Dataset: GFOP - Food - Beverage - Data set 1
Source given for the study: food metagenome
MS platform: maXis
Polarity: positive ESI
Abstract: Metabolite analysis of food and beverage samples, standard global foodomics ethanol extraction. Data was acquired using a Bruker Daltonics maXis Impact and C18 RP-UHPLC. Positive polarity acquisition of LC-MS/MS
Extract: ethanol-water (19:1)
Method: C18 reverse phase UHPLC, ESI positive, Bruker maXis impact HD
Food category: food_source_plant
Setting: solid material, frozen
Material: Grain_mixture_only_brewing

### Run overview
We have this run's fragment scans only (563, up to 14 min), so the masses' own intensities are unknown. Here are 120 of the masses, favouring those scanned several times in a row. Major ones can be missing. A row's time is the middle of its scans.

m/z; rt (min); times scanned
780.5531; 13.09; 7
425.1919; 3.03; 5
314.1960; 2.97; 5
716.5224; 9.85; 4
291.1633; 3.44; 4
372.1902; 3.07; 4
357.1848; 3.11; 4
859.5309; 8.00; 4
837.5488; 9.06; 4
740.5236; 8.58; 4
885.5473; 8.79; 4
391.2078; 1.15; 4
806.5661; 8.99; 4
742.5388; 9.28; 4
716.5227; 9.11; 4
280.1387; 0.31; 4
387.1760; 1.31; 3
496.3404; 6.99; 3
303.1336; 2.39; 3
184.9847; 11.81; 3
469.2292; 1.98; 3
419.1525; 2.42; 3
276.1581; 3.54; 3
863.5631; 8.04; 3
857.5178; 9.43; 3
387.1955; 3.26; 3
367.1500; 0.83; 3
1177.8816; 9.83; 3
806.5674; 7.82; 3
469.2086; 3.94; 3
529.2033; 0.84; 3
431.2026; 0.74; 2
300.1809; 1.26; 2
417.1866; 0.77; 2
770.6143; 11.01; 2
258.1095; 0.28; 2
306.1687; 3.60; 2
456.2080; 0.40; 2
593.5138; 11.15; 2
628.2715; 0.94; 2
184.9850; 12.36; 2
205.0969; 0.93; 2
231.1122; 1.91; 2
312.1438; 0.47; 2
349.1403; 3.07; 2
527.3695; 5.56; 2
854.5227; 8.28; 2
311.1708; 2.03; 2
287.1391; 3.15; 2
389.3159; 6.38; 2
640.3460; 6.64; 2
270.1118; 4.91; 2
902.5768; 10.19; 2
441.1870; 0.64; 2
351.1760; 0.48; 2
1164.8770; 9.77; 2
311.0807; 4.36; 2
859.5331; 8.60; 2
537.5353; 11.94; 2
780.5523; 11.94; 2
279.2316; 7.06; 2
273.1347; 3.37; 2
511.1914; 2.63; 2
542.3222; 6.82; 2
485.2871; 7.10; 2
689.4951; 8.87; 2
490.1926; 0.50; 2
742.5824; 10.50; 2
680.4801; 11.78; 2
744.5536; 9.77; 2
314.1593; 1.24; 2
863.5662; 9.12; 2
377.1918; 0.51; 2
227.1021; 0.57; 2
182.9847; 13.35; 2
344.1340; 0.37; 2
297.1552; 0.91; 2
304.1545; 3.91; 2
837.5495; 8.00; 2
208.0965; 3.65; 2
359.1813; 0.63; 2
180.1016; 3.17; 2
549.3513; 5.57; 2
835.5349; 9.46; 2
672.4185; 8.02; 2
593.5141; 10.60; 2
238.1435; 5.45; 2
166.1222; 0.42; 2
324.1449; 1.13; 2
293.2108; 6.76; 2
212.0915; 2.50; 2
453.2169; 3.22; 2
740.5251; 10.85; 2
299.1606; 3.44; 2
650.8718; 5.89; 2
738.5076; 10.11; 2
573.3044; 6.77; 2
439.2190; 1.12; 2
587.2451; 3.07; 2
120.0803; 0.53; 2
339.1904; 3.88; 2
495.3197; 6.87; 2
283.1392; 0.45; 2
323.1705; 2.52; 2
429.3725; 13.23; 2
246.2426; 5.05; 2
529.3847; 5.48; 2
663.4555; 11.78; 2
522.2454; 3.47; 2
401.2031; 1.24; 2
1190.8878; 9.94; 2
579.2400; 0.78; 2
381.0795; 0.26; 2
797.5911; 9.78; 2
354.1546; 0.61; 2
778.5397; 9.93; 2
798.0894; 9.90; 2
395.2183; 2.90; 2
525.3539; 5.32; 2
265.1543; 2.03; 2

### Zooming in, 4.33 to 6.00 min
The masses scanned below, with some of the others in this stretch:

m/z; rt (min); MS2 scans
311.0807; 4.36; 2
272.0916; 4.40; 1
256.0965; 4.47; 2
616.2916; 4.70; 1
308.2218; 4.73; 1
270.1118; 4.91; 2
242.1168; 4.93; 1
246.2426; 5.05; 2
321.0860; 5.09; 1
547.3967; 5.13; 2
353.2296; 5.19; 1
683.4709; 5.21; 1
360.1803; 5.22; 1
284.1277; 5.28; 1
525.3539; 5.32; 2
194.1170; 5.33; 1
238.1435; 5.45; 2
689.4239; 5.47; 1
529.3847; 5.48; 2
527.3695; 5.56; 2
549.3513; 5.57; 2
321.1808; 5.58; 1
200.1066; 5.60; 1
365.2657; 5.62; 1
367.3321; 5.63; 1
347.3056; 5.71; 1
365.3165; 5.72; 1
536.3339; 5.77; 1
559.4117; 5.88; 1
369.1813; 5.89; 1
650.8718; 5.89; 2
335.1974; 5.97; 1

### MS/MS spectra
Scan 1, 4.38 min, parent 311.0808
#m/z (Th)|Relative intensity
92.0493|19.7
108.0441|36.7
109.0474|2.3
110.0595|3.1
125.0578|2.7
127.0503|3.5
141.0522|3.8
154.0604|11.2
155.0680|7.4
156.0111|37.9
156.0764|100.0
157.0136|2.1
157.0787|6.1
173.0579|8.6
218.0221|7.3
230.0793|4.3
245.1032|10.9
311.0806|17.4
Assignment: [M+H]+ of C12H14N4O4S, probably Sulfadimethoxine, COc1cc(NS(=O)(=O)c2ccc(N)cc2)nc(OC)n1. Confidence 0.79. Likely class: Benzene and substituted derivatives.
Structure candidates for C12H14N4O4S [M+H]+, most likely first:
  Sulfadimethoxine, COc1cc(NS(=O)(=O)c2ccc(N)cc2)nc(OC)n1, p=79%
  sulphamoprine, COc1cc(OC)nc(NS(=O)(=O)c2ccc(N)cc2)n1, p=9%
  Sulfadoxine, COc1ncnc(NS(=O)(=O)c2ccc(N)cc2)c1OC, p=5%
  something else, p=7%

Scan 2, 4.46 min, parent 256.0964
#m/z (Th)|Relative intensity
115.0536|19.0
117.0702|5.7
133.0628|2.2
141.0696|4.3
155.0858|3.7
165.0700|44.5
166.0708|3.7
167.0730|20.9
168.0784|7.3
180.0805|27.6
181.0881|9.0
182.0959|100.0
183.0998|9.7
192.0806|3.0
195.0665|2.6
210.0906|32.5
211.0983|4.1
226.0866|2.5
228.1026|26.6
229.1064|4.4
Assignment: Tentatively O=Cc1ccc2n1C(Cc1ccccc1)C(=O)OC2 (C15H13NO3, [M+H]+). Confidence 0.63.
Structure candidates for C15H13NO3 [M+H]+, most likely first:
  O=Cc1ccc2n1C(Cc1ccccc1)C(=O)OC2, p=63%
  O=C(O)Cc1cc2c([nH]1)C(=O)c1ccccc1CC2, p=4%
  something else, p=33%

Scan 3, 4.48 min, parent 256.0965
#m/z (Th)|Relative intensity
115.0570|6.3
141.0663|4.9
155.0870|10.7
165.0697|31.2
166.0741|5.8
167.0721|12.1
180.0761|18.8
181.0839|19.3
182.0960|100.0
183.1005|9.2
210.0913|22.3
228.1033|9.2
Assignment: Tentatively O=Cc1ccc2n1C(Cc1ccccc1)C(=O)OC2 (C15H13NO3, [M+H]+). Confidence 0.63.
Structure candidates for C15H13NO3 [M+H]+, most likely first:
  O=Cc1ccc2n1C(Cc1ccccc1)C(=O)OC2, p=63%
  O=C(O)Cc1cc2c([nH]1)C(=O)c1ccccc1CC2, p=4%
  something else, p=33%

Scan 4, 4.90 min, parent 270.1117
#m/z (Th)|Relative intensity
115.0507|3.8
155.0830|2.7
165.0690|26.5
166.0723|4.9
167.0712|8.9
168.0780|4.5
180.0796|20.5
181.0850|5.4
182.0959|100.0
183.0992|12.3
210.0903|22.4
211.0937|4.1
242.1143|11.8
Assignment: Likely formula C16H15NO3 ([M+H]+, ion C16H16NO3+). Confidence 0.95.

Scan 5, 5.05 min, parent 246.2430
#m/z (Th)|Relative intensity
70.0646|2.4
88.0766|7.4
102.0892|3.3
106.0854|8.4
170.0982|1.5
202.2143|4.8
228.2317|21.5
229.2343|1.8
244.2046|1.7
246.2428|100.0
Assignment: The ion is C14H32NO2+. Confidence 1.00.

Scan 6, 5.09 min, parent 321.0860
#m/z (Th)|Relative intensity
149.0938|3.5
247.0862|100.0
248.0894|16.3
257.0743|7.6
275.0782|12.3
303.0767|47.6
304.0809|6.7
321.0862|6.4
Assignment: Likely formula C18H12N2O4 ([M+H]+, ion C18H13N2O4+). Confidence 0.73.

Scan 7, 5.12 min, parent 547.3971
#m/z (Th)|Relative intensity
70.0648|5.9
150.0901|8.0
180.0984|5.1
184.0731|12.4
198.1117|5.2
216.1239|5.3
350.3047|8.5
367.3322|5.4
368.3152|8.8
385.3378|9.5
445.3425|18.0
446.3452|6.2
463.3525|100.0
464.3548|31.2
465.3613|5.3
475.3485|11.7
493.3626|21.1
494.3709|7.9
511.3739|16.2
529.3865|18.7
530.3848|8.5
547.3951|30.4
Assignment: Likely formula C28H54N2O8 ([M+H]+, ion C28H55N2O8+). Confidence 0.90.

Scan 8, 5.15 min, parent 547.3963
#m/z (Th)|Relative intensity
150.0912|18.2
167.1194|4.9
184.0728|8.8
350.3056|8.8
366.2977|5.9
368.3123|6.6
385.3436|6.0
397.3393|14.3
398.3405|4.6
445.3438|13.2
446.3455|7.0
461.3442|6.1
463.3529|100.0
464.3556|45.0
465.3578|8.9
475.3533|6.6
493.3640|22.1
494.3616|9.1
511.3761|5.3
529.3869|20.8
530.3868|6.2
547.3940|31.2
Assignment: Likely formula C28H54N2O8 ([M+H]+, ion C28H55N2O8+). Confidence 0.90.

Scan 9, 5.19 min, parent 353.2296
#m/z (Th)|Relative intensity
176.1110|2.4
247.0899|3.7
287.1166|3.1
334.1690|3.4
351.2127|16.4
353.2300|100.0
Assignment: Best ion formula, uncertain: C18H34NaO5+.

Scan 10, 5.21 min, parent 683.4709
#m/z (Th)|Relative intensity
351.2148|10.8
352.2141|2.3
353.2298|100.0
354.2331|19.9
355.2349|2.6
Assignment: Best ion formula, uncertain: C36H68NaO10+. Confidence 0.52.

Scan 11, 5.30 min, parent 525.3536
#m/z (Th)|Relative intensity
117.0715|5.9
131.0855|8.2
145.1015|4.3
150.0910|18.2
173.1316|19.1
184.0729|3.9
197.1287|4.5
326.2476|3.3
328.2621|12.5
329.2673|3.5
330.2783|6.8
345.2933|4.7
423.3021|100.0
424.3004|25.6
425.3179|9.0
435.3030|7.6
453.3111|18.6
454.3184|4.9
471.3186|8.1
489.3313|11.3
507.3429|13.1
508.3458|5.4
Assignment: Likely formula C28H48N2O7 ([M+H]+, ion C28H49N2O7+). Confidence 0.77.

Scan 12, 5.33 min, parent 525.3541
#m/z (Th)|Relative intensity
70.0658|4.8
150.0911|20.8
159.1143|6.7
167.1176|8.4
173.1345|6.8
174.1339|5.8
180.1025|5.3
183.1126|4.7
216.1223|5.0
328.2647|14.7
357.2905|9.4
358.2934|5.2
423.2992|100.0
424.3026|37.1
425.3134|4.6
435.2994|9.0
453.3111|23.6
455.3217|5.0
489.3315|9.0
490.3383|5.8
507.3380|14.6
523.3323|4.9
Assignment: Likely formula C28H48N2O7 ([M+H]+, ion C28H49N2O7+). Confidence 0.76.

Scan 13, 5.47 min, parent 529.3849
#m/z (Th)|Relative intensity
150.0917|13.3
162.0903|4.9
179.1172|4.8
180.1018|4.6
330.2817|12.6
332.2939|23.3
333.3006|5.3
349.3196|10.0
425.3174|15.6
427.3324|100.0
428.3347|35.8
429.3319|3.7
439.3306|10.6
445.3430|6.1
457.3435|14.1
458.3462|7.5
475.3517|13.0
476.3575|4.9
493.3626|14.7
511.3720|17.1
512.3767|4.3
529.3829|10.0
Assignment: Best ion formula, uncertain: C28H53N2O7+. Confidence 0.69.

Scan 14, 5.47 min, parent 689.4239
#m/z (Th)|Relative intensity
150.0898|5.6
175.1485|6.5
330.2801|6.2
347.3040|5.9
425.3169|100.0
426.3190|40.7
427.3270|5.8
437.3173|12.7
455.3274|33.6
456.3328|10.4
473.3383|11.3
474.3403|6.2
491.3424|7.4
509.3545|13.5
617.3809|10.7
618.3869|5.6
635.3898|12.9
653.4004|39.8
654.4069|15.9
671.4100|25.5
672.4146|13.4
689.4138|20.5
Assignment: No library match. Ranked ion formulas (unconfirmed): C44H54FN4O2+, score 0.85. If right, neutral C44H53FN4O2, [M+H]+. Neutral losses: H2O to 671.4100, 2 H2O to 653.4004.

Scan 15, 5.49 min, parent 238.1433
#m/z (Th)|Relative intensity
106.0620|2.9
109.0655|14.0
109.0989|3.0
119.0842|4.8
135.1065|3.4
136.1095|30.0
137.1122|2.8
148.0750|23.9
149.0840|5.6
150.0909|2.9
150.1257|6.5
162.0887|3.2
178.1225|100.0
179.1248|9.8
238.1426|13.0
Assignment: Likely formula C13H19NO3 ([M+H]+, ion C13H20NO3+). Confidence 0.85.

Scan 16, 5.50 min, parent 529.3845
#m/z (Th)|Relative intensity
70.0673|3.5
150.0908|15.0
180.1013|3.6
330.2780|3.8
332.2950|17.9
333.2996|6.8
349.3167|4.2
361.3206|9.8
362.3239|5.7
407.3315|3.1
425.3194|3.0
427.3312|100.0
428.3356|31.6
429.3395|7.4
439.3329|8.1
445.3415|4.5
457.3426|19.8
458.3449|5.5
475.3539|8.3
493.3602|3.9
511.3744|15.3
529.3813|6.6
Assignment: Best ion formula, uncertain: C28H53N2O7+. Confidence 0.69.

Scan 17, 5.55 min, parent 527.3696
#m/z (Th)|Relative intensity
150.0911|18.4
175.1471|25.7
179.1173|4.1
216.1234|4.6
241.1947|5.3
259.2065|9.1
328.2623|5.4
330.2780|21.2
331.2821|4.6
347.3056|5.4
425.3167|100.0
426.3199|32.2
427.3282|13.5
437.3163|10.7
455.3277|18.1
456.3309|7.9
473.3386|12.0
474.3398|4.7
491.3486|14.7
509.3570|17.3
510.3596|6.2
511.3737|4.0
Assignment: Likely formula C28H50N2O7 ([M+H]+, ion C28H51N2O7+). Confidence 0.85.

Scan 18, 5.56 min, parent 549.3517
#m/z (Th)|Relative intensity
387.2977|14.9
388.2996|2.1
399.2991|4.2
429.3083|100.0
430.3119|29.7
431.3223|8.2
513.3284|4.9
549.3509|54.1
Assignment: Elutes with scan 17, and together they fit one molecule, C28H50N2O7, as [M+H]+ there and [M+Na]+ here. The ion is then C28H50N2NaO7+.

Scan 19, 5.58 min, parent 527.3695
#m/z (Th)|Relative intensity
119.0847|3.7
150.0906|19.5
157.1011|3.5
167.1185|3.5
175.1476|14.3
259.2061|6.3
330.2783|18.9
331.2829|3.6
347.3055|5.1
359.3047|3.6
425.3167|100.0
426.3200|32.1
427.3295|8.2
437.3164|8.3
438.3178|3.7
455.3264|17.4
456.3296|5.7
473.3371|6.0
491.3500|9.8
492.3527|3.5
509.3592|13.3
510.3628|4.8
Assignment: Likely formula C28H50N2O7 ([M+H]+, ion C28H51N2O7+). Confidence 0.86.

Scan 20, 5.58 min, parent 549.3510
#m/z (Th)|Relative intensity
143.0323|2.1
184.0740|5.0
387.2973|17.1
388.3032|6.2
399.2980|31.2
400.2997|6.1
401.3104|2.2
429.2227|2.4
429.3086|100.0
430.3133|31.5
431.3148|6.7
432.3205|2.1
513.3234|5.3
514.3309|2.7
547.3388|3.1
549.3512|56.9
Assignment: Comes out with scan 17, and together they fit one molecule, C28H50N2O7, as [M+H]+ there and [M+Na]+ here. That would make the ion C28H50N2NaO7+.

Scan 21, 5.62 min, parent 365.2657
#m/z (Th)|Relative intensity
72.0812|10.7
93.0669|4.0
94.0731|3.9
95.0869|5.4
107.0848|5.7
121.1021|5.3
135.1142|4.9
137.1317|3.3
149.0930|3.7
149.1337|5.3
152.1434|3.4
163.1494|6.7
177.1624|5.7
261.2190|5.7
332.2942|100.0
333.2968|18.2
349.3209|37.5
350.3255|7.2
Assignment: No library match. Formula: undetermined. Small ions: 107.0848 C8H11+, 72.0812 C4H10N+.

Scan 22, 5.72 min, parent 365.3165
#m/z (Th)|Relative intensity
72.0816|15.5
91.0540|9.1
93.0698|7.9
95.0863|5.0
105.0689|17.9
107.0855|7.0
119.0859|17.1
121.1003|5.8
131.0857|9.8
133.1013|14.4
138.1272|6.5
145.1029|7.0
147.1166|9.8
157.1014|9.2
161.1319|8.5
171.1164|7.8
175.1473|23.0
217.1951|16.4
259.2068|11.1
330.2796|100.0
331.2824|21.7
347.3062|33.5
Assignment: Tentatively the lipid FA 18:3;O amide of putrescine (C22H40N2O2, [M+H]+). Confidence 0.87.

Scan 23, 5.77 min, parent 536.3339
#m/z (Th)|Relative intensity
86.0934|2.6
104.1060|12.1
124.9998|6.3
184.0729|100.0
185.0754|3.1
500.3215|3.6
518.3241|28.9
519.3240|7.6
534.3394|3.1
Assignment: Likely formula C26H50NO8P ([M+H]+, ion C26H51NO8P+). Confidence 0.80. Likely class: Glycerophospholipids.

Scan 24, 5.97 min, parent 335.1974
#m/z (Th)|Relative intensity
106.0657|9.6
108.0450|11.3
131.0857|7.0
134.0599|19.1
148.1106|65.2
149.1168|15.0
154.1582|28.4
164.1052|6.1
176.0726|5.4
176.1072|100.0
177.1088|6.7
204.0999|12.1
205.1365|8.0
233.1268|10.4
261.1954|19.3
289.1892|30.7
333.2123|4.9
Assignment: Likely formula C18H26N2O4 ([M+H]+, ion C18H27N2O4+). Confidence 0.85. Likely class: Carboxylic acids and derivatives.

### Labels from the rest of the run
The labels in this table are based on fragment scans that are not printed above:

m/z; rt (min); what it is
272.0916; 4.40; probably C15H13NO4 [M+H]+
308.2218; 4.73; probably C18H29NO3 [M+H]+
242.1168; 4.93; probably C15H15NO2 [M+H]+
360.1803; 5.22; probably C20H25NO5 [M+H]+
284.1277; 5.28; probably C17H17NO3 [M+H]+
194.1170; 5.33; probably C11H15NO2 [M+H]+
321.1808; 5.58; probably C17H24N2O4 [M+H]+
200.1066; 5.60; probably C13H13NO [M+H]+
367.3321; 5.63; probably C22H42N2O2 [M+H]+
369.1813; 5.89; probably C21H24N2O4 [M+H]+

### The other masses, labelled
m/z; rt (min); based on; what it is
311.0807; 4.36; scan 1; likely Sulfadimethoxine, C12H14N4O4S [M+H]+, often an added standard
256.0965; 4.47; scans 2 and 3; tentatively O=Cc1ccc2n1C(Cc1ccccc1)C(=O)OC2, C15H13NO3 [M+H]+
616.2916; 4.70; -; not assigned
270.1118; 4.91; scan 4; probably C16H15NO3 [M+H]+
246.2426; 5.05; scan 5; C14H32NO2+
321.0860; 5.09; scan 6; probably C18H12N2O4 [M+H]+
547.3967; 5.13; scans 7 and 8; probably C28H54N2O8 [M+H]+
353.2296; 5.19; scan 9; tentatively C18H34NaO5+
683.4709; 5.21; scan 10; tentatively C36H68NaO10+
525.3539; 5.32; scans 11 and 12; probably C28H48N2O7 [M+H]+
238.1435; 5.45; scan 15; probably C13H19NO3 [M+H]+
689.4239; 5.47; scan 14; not assigned
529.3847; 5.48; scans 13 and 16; tentatively C28H53N2O7+
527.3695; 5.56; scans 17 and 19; probably C28H50N2O7 [M+H]+
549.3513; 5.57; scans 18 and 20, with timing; probably [M+Na]+ of the molecule that gives 527.3695 (C28H50N2O7)
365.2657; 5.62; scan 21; not assigned
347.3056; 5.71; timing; probably [M+H-H2O]+ of the molecule that gives 365.3165 (tentatively FA 18:3;O amide of putrescine)
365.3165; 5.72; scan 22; tentatively FA 18:3;O amide of putrescine, C22H40N2O2 [M+H]+
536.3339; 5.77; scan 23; probably C26H50NO8P [M+H]+
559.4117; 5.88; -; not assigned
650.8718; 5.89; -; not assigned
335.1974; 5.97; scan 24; probably C18H26N2O4 [M+H]+

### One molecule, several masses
- At 5.56 min, 2 masses probably come from one molecule, C28H50N2O7: 527.3695 [M+H]+ and 549.3513 [M+Na]+.
- At 5.72 min, 2 masses probably come from one molecule, tentatively FA 18:3;O amide of putrescine (C22H40N2O2): 365.3165 [M+H]+ and 347.3056 [M+H-H2O]+.